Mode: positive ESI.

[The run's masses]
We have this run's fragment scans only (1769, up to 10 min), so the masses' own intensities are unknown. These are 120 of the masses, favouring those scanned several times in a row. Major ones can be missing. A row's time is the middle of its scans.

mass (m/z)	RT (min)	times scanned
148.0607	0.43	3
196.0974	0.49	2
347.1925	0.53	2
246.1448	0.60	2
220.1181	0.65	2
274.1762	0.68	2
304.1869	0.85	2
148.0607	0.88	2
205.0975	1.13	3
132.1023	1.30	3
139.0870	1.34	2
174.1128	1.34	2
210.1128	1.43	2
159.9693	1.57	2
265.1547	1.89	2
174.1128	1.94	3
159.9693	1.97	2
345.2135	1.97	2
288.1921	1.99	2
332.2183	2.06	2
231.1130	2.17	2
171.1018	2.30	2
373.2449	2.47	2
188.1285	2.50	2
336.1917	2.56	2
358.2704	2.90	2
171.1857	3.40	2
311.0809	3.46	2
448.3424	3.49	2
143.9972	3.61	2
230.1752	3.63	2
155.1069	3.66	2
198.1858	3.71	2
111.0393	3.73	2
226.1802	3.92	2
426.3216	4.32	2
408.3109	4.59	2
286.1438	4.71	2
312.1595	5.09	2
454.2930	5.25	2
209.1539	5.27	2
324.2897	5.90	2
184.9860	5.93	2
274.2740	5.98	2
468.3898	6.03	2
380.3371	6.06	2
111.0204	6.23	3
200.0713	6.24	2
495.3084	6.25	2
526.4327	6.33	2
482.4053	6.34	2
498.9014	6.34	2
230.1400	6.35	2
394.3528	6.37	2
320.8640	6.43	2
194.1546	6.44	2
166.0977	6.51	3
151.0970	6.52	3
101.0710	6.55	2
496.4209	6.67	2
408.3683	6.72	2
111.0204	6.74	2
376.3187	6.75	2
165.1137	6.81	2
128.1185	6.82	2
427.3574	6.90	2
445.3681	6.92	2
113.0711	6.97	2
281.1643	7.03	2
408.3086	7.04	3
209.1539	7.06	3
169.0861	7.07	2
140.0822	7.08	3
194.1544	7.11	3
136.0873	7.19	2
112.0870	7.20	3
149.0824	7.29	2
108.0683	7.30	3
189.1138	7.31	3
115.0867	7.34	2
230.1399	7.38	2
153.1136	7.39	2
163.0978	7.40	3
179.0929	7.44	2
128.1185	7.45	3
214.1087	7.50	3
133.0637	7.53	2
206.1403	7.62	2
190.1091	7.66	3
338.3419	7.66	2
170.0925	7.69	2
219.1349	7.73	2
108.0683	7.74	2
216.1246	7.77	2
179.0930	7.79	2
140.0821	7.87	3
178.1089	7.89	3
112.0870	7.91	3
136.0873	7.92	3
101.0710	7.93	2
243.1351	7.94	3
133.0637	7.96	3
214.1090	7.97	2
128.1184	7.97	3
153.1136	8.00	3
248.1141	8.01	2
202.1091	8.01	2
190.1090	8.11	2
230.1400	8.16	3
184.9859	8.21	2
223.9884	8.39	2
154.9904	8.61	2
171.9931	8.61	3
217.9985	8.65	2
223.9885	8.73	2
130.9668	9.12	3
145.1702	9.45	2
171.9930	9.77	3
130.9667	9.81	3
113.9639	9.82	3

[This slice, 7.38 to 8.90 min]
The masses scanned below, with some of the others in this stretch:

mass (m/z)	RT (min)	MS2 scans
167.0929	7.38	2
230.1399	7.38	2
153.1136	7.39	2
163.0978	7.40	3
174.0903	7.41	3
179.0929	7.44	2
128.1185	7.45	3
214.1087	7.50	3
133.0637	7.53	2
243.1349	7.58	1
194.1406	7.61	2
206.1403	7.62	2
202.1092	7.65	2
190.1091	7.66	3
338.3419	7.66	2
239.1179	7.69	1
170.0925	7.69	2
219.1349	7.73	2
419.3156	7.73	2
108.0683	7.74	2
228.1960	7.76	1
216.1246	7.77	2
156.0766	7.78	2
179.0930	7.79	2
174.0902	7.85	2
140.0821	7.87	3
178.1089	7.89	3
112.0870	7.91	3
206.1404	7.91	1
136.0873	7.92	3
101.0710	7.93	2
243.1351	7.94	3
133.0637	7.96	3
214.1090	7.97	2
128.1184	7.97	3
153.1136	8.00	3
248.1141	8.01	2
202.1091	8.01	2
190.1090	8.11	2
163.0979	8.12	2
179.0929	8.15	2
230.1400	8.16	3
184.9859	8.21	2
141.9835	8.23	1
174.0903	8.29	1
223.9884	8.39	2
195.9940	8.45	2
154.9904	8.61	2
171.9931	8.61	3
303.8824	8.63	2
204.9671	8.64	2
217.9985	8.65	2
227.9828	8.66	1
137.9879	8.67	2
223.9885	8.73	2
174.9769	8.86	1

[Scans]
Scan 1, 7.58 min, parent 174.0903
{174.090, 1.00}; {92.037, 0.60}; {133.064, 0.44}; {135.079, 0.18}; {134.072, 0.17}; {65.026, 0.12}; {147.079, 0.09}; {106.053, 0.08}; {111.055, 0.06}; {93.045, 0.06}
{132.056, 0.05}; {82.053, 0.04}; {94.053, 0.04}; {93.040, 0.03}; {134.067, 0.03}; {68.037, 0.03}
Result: Losses from the precursor: HCN to 147.079. Fragments with one fitting formula: 134.072 C7H8N3+, 132.056 C7H6N3+.

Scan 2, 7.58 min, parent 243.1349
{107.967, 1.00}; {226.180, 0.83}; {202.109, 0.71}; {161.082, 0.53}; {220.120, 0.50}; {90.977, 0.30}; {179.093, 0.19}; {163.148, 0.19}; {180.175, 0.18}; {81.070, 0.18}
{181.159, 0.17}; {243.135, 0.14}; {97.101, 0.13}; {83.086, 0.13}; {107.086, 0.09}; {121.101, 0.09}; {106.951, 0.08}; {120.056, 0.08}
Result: Tentative composition C12H15N6+. Another ion of the same compound would help confirm this. Much of the strong signal is not assigned to this ion.

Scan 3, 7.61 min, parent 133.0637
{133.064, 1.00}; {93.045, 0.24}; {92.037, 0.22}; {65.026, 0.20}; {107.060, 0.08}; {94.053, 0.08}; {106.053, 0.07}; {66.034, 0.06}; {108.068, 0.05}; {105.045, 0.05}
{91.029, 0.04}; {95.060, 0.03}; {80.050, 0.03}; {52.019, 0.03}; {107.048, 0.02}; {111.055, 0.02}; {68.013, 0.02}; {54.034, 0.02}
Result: Losses from the precursor: HCN to 106.053. Fragments with one fitting formula: 105.045 C6H5N2+, 93.045 C5H5N2+, 91.029 C5H3N2+, 66.034 C4H4N+.

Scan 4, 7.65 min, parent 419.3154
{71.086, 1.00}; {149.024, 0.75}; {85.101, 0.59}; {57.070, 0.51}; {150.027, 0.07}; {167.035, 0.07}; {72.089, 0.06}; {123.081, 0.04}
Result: Fragments with one fitting formula: 85.101 C6H13+, 71.086 C5H11+, 57.070 C4H9+. Ranked ion formulas (unconfirmed): C26H43O4+, score 0.90.

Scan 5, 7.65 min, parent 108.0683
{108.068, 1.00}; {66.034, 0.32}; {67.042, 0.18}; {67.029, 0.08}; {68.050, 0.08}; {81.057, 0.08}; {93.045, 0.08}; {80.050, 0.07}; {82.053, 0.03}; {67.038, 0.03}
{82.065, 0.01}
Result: Losses from the precursor: HCN to 81.057. Fragments with one fitting formula: 93.045 C5H5N2+, 80.050 C5H6N+, 68.050 C4H6N+, 67.029 C3H3N2+, 66.034 C4H4N+.

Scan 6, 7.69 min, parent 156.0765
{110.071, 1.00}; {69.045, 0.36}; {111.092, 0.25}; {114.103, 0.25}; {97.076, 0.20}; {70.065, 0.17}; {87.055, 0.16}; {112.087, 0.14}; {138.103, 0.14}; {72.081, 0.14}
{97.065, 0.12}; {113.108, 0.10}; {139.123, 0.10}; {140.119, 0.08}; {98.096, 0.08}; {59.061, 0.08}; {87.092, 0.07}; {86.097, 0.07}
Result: Losses from the precursor: CO2 to 112.087, CH2O2 to 110.071. Tentatively histidine, NC(Cc1c[nH]cn1)C(=O)O (C6H9N3O2, [M+H]+).
Chance of each structure for C6H9N3O2 [M+H]+: histidine, NC(Cc1c[nH]cn1)C(=O)O (63%) | not listed (37%)

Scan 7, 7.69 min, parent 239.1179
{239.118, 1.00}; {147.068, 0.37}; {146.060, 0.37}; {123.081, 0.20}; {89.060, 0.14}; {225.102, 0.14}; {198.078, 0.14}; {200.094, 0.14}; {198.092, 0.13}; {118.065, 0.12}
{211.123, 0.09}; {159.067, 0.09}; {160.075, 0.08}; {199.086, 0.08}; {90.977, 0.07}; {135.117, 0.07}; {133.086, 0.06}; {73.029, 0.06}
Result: Losses from the precursor: CO to 211.123. Tentative composition C15H15N2O+.

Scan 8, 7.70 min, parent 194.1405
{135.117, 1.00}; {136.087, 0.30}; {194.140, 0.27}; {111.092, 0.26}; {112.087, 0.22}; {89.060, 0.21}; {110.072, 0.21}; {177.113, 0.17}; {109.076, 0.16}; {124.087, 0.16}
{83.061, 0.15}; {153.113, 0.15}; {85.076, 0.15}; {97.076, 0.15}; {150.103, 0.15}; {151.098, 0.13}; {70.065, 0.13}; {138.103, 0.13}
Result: Losses from the precursor: NH3 to 177.113. Tentative composition C9H16N5+. Another ion of the same compound would help confirm this.

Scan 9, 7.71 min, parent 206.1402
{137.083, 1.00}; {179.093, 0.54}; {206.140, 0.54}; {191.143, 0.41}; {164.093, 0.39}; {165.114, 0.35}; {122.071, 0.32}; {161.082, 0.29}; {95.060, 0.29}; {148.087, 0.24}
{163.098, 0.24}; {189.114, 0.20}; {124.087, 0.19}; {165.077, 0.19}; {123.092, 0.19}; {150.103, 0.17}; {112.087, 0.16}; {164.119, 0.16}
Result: Losses from the precursor: NH3 to 189.114, C3H6 to 164.093, C2H7N to 161.082. Tentative composition C10H16N5+.

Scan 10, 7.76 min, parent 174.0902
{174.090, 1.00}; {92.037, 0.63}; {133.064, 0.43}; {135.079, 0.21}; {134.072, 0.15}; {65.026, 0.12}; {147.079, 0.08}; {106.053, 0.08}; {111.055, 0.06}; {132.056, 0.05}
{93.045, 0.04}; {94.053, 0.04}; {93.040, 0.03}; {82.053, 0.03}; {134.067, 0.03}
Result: Losses from the precursor: HCN to 147.079. Fragments with one fitting formula: 134.072 C7H8N3+, 132.056 C7H6N3+.

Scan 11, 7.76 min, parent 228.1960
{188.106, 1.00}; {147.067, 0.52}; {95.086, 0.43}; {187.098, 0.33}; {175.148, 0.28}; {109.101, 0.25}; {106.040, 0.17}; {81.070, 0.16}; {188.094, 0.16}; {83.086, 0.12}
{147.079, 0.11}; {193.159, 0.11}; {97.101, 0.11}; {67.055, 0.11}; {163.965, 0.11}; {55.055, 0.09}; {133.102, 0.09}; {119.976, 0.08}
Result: Losses from the precursor: H2O + NH3 to 193.159. Tentative composition C13H26NO2+. Much of the strong signal is not assigned to this ion.

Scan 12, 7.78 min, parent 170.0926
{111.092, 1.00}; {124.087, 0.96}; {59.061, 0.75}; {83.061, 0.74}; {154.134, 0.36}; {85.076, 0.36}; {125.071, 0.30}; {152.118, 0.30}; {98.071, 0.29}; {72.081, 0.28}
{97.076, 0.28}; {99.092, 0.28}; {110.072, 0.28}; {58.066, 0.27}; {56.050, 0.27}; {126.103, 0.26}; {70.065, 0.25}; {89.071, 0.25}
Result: Losses from the precursor: CO2 to 126.103, CH3NO to 125.071, CH2O2 to 124.087, C2H4O2 to 110.072. Ion C7H12N3O2+, likely [M+H]+ of C7H11N3O2; structure open.
Chance of each structure: 1-Methyl-L-histidine, Cn1cnc(CC(N)C(=O)O)c1 as [M+H]+ (6%) | 3-methylhistidine, C[n+]1c[nH]cc1CC(N)C(=O)O as [M+H]+ (6%) | 2-(1H-imidazol-5-ylmethylamino)propanoic acid, CC(NCc1cnc[nH]1)C(=O)O as [M+H]+ (4%) | not listed (84%)

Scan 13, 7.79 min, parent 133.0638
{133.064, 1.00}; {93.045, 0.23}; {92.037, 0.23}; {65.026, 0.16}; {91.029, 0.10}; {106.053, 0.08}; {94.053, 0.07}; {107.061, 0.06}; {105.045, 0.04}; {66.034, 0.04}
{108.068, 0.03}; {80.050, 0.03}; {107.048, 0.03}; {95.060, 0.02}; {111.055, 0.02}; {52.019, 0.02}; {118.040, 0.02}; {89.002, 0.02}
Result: Losses from the precursor: HCN to 106.053. Fragments with one fitting formula: 118.040 C6H4N3+, 105.045 C6H5N2+, 93.045 C5H5N2+, 91.029 C5H3N2+, 66.034 C4H4N+.

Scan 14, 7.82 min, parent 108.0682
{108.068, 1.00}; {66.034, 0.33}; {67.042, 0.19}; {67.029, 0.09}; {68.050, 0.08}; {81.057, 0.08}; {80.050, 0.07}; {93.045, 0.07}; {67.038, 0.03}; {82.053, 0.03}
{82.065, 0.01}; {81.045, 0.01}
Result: Losses from the precursor: HCN to 81.057. Fragments with one fitting formula: 93.045 C5H5N2+, 80.050 C5H6N+, 68.050 C4H6N+, 67.029 C3H3N2+, 66.034 C4H4N+.

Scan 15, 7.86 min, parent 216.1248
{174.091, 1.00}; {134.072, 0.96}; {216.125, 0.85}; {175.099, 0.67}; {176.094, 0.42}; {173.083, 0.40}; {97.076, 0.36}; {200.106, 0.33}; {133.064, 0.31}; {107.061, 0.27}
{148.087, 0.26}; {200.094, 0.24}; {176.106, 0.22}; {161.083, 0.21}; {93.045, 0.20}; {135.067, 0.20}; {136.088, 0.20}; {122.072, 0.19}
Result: Ion formula C11H14N5+; adduct and structure open. A better scan would help confirm this.

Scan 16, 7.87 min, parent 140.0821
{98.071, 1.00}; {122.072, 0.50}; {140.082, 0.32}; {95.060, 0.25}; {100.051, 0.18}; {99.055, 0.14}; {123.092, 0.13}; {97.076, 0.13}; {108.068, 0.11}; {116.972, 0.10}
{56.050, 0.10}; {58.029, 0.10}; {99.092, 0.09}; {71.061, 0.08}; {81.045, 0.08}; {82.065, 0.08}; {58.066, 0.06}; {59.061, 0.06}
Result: Losses from the precursor: H2O to 122.072, C2H2O to 98.071, HNCO to 97.076, CH3NO to 95.060. Ion C6H10N3O+, likely [M+H]+ of C6H9N3O; structure open.

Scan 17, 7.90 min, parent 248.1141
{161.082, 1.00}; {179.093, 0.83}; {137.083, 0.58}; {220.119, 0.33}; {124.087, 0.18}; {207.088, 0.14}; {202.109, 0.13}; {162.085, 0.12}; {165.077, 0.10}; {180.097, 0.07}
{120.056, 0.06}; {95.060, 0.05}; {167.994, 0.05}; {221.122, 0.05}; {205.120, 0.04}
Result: Losses from the precursor: CO to 220.119, CH2O2 to 202.109. Tentative composition C11H14N5O2+.

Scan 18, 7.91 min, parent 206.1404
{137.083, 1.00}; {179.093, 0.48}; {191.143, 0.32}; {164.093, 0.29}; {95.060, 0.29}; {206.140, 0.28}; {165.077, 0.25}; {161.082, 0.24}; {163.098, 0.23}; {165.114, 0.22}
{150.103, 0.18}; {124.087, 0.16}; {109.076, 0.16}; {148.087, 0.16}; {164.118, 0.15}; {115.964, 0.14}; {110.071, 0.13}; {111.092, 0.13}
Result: Losses from the precursor: C3H6 to 164.093, C2H7N to 161.082. Tentative composition C10H16N5+.

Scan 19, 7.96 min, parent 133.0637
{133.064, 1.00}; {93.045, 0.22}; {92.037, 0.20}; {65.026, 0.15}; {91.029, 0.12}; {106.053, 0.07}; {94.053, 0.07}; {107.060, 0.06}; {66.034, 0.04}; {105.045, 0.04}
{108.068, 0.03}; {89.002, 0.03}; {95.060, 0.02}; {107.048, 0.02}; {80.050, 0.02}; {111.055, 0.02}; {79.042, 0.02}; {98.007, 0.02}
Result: Losses from the precursor: HCN to 106.053. Fragments with one fitting formula: 105.045 C6H5N2+, 93.045 C5H5N2+, 91.029 C5H3N2+, 66.034 C4H4N+.

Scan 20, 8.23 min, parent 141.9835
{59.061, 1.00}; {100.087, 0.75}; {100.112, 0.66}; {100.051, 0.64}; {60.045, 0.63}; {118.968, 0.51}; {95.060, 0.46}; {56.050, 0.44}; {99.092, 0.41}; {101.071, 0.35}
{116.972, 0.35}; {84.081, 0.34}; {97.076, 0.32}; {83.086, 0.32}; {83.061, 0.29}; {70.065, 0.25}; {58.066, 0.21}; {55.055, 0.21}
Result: Unknown.

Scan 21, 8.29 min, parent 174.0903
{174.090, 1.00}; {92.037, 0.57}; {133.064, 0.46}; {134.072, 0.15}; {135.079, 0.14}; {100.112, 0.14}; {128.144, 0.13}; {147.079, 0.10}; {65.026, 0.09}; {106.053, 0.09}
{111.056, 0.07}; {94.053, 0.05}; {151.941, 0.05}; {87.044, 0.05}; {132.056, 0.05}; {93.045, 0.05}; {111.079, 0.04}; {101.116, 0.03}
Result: Losses from the precursor: HCN to 147.079. Fragments with one fitting formula: 134.072 C7H8N3+, 132.056 C7H6N3+, 100.112 C6H14N+.

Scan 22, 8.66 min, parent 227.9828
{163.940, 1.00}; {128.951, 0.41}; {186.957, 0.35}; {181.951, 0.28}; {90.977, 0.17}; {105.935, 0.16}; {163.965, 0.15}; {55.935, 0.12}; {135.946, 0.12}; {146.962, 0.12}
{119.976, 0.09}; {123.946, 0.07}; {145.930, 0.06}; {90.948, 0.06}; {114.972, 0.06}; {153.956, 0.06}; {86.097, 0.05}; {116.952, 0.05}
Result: Reads as inorganic or metal-containing ion.

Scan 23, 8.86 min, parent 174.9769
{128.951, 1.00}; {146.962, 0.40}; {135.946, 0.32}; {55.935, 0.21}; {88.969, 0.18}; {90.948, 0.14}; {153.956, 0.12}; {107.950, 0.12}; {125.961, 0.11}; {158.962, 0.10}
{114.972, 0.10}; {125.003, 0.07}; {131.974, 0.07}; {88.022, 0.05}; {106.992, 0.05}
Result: Reads as inorganic or metal-containing ion.

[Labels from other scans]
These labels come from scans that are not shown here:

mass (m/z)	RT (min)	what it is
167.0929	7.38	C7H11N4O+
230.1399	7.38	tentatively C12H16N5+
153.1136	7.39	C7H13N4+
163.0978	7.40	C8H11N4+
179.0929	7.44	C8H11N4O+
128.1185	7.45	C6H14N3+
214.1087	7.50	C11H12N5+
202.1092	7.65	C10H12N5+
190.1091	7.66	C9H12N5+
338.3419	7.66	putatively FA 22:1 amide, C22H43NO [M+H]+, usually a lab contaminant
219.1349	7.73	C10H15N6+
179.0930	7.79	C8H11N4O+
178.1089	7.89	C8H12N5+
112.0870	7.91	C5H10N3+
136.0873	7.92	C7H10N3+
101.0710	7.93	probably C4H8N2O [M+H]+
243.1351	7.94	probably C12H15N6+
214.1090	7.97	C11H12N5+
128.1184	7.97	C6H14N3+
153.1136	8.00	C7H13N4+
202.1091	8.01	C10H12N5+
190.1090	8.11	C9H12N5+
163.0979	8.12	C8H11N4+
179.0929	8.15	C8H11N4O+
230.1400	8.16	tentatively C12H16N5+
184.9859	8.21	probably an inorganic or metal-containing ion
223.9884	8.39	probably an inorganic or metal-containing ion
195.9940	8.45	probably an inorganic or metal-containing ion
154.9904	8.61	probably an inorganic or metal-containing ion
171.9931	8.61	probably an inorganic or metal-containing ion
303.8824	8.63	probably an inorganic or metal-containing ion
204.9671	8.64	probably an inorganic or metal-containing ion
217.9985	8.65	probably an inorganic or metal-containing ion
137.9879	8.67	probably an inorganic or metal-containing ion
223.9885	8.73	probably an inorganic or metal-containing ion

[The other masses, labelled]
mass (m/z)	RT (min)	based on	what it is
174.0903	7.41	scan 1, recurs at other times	unlabelled (perhaps background, or a peak's tail)
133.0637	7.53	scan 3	unlabelled
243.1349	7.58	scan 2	tentatively C12H15N6+ (the spectrum may be mixed)
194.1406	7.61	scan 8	tentatively C9H16N5+
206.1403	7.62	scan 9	tentatively C10H16N5+
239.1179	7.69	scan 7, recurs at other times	tentatively C15H15N2O+ (perhaps background, or a peak's tail)
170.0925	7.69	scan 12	probably C7H11N3O2 [M+H]+
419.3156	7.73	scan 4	unlabelled
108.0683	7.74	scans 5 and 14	unlabelled
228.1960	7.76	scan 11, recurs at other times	tentatively C13H26NO2+ (the spectrum may be mixed) (perhaps background, or a peak's tail)
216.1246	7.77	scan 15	probably C11H14N5+
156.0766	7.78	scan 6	tentatively histidine, C6H9N3O2 [M+H]+
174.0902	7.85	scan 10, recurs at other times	unlabelled (perhaps background, or a peak's tail)
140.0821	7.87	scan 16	probably C6H9N3O [M+H]+
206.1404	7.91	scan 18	tentatively C10H16N5+
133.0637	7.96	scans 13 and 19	unlabelled
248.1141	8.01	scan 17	tentatively C11H14N5O2+
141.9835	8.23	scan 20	unlabelled
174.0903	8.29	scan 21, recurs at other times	unlabelled (perhaps background, or a peak's tail)
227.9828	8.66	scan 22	probably an inorganic or metal-containing ion
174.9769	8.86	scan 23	probably an inorganic or metal-containing ion